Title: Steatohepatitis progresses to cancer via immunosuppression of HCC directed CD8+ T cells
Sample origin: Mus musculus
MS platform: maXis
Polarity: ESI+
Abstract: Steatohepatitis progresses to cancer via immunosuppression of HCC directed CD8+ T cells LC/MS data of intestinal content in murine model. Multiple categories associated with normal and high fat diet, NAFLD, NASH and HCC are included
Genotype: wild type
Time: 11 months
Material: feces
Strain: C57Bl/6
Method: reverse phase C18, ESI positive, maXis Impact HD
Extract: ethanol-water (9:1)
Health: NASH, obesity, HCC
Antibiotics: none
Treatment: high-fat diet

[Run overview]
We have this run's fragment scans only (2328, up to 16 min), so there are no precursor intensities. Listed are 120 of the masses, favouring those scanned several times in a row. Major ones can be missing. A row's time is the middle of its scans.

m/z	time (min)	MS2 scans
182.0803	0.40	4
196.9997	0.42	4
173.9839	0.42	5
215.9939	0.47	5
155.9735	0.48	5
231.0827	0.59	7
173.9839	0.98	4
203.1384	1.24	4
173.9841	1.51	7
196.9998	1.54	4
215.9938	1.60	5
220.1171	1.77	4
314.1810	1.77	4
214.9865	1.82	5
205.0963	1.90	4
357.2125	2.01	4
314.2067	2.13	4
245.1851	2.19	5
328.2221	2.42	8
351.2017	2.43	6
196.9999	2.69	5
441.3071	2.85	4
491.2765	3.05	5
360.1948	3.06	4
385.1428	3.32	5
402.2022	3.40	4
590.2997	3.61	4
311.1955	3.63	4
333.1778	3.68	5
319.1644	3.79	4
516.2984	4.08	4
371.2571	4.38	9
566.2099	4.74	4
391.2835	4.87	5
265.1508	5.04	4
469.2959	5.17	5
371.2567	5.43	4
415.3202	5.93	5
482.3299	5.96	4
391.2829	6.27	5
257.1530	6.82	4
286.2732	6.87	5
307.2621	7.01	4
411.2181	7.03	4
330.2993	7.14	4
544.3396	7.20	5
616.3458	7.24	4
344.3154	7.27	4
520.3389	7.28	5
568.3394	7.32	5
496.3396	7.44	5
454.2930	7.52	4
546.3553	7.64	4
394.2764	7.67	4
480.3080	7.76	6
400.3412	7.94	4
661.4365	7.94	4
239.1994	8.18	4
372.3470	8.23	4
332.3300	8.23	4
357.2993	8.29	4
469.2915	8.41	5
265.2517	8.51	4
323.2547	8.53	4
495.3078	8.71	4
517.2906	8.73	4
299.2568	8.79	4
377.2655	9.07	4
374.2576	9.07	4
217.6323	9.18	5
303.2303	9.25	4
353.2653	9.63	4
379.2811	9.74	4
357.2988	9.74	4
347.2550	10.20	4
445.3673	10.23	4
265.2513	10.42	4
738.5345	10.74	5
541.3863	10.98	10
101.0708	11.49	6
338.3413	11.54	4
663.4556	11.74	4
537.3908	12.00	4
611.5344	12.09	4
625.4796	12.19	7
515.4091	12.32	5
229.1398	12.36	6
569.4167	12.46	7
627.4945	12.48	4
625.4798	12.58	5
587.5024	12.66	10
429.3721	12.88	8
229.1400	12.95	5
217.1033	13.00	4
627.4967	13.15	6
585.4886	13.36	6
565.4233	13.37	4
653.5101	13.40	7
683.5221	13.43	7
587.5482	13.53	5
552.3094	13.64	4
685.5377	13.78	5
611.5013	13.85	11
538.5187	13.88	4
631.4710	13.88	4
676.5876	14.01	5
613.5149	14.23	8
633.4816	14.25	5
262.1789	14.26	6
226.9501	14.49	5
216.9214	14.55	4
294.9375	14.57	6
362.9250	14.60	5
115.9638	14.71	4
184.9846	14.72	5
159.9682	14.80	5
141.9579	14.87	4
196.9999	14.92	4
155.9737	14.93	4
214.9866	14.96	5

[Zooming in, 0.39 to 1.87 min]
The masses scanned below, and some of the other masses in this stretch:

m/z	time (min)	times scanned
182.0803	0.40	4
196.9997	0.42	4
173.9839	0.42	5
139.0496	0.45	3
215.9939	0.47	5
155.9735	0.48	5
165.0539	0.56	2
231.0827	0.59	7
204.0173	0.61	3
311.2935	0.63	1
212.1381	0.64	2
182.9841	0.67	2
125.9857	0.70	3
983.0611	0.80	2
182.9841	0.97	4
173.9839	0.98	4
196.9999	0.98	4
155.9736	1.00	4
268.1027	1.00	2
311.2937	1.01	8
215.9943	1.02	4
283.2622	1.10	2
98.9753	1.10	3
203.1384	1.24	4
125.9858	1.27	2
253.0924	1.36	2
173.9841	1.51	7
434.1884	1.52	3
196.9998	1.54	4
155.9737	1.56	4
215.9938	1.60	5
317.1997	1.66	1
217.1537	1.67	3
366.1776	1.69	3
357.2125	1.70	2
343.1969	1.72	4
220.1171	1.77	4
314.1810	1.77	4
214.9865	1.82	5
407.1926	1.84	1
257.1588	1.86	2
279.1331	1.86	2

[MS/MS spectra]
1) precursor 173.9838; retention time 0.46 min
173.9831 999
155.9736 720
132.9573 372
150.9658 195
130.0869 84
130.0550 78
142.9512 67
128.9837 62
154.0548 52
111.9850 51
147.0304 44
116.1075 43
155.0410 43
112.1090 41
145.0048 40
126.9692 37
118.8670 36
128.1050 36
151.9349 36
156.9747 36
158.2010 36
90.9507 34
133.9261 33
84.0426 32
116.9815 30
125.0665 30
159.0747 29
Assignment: Likely inorganic or metal-containing ion.

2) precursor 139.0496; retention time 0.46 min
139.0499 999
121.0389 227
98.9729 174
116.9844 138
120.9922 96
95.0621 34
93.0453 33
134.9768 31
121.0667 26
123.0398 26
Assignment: Composition C6H7N2O2+; not identified further. This scan alone may not settle the call.

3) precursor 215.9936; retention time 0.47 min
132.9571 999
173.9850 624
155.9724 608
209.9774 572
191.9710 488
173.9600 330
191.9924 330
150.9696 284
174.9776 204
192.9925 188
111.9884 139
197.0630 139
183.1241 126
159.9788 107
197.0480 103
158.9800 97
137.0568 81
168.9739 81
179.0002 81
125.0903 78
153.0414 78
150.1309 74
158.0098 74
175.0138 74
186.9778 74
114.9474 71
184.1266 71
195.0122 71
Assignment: Likely inorganic or metal-containing ion. This scan alone may not settle the call.

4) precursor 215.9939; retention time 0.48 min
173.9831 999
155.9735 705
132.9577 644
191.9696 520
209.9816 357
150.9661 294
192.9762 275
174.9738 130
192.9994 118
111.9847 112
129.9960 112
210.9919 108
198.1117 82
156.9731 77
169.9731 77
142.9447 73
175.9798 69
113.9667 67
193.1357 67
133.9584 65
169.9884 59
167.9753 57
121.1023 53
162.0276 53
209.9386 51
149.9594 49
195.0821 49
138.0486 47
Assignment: Likely inorganic or metal-containing ion.

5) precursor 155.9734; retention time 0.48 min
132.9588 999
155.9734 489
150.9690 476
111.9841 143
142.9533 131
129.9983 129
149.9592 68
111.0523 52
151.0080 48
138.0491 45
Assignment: Likely inorganic or metal-containing ion.

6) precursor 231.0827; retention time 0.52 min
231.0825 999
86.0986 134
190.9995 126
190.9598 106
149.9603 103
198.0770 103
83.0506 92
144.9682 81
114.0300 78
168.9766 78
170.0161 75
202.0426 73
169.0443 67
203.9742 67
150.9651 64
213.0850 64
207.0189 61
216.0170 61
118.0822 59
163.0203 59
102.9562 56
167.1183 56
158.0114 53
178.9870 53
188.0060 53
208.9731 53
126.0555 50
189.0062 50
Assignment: Ion formula probably C8H16NaO6+. This ion alone may not settle the call.

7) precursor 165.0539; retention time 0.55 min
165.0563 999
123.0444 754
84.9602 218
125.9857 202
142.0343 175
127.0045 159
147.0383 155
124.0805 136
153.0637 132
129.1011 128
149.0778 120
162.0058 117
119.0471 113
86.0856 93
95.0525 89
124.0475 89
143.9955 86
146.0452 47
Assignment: Neutral losses: CH2O2 to 119.0471. Small ions: 123.0444 C7H7O2+. Tentative formulas, best first: C9H9O3+ 0.24. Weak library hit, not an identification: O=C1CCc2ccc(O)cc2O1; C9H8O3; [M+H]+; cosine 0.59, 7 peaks.

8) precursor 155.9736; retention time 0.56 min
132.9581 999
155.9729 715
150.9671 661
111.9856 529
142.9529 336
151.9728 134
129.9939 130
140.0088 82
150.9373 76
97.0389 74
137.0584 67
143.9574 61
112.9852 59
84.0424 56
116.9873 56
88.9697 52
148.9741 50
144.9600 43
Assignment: Likely inorganic or metal-containing ion.

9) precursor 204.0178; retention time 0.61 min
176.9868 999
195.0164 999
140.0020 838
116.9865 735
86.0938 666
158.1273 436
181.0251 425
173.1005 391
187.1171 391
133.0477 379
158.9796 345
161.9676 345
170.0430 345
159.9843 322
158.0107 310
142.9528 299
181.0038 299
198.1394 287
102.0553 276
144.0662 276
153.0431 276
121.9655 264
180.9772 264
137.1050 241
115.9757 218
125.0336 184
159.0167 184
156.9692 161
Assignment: Neutral losses: CH2O2 + H2O to 140.0020. Small ions: 125.0336 C5H5N2O2+. Formula: undetermined. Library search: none.

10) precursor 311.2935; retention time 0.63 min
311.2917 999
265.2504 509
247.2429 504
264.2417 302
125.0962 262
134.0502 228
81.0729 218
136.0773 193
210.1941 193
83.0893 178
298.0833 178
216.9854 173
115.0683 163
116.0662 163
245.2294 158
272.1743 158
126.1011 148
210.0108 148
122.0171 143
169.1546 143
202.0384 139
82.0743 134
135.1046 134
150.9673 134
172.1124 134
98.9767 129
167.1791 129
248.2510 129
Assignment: A weak lead: FA 18:1 ethyl ester, C20H38O2, [M+H]+. Much of the strong signal is not assigned to this ion.

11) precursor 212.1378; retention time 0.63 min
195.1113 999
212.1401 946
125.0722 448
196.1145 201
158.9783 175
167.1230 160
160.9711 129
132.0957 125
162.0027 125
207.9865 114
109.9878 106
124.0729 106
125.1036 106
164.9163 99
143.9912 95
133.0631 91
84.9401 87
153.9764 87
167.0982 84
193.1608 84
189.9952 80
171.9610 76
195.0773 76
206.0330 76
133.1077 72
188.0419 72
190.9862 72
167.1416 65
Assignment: Composition C10H18N3O2+; not identified further. This scan alone may not settle the call.

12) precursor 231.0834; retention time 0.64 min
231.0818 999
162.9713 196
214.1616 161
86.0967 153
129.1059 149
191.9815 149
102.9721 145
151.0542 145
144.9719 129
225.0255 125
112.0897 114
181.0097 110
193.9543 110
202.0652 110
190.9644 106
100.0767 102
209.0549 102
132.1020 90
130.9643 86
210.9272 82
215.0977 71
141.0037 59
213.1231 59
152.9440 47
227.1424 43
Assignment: Formula: undetermined. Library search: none.

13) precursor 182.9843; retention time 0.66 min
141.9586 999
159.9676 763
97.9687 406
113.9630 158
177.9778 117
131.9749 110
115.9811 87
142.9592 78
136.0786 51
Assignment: Likely inorganic or metal-containing ion.

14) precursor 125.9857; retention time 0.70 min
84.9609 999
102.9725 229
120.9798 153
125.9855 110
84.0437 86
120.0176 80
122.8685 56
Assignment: Reads as calcium adduct ion (CaC3H4NO2+).

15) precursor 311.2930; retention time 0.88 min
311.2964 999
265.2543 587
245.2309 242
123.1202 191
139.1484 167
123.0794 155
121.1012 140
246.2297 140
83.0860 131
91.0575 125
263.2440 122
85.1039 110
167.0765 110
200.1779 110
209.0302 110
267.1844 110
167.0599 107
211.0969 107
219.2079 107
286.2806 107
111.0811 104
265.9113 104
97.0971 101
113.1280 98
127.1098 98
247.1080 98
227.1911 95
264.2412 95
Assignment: Small ions: 139.1484 C10H19+, 111.0811 C7H11O+, 83.0860 C6H11+. Formula: undetermined. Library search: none.

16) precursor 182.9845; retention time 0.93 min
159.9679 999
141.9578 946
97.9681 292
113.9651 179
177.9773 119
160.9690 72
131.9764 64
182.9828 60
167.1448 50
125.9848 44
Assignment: Likely inorganic or metal-containing ion.

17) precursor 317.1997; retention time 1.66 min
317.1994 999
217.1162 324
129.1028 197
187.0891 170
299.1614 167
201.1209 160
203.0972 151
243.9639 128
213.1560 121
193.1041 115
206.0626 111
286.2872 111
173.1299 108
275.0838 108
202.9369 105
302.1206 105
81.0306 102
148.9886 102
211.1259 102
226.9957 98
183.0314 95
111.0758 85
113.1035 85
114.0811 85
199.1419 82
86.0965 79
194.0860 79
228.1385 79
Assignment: Small ions: 129.1028 C6H13N2O+, 86.0965 C5H12N+. Formula: undetermined. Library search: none.

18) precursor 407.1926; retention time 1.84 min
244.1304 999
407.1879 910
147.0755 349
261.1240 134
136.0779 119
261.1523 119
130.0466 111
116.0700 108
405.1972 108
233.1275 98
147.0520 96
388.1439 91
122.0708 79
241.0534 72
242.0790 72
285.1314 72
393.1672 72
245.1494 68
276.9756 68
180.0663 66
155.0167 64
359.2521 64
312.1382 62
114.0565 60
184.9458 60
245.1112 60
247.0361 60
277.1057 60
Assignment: Ion formula probably C19H27N4O6+.
Ranked candidates for C19H26N4O6 [M+H]+: Tyr-Pro-Gln, NC(=O)CCC(NC(=O)C1CCCN1C(=O)C(N)Cc1ccc(O)cc1)C(=O)O: 0.21; not listed: 0.79
Fragment ions: 116.0700 C5H10NO2+; 122.0708 C6H8N3+; 147.0755 C5H11N2O3+; 233.1275 C13H17N2O2+ loss of C6H10N2O4; 242.0790 C14H12NO3+ loss of C5H15N3O3; 245.1112 C10H17N2O5+ loss of C9H10N2O; 245.1494 C11H21N2O4+ loss of C8H6N2O2; 261.1240 C14H17N2O3+ loss of C5H10N2O3; 407.1879 precursor

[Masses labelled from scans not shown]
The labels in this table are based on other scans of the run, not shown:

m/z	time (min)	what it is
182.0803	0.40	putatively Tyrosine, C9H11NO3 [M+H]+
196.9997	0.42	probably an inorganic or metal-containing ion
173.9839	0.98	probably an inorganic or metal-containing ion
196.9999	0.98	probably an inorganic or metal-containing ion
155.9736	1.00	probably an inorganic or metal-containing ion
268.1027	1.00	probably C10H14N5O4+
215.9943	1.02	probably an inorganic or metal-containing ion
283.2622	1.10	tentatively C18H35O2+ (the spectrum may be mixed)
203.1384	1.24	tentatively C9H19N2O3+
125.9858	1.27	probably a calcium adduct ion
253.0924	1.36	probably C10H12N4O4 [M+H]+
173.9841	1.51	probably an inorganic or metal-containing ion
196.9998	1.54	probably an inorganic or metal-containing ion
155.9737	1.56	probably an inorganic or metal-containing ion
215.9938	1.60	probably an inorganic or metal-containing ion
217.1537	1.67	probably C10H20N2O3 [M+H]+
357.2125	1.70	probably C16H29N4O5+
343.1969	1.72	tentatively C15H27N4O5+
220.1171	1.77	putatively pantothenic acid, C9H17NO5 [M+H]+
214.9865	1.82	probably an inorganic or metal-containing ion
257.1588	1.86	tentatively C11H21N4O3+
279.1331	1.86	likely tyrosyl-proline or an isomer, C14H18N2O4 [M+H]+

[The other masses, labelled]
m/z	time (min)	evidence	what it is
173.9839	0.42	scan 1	probably an inorganic or metal-containing ion
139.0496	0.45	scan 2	probably C6H7N2O2+
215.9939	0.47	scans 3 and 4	probably an inorganic or metal-containing ion
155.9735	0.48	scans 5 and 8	probably an inorganic or metal-containing ion
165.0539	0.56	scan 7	unknown
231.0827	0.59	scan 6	tentatively C8H16NaO6+
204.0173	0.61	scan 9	unknown
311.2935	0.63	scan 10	tentatively FA 18:1 ethyl ester, C20H38O2 [M+H]+ (the spectrum may be mixed)
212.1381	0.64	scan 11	probably C10H18N3O2+
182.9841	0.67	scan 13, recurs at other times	probably an inorganic or metal-containing ion (perhaps background, or a peak's tail)
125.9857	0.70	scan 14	probably a calcium adduct ion
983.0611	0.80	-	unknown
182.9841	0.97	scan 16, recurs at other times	probably an inorganic or metal-containing ion (perhaps background, or a peak's tail)
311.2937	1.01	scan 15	unknown
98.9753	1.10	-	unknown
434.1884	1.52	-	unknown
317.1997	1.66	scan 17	unknown
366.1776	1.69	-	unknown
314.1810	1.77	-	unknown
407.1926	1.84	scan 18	tentatively C19H27N4O6+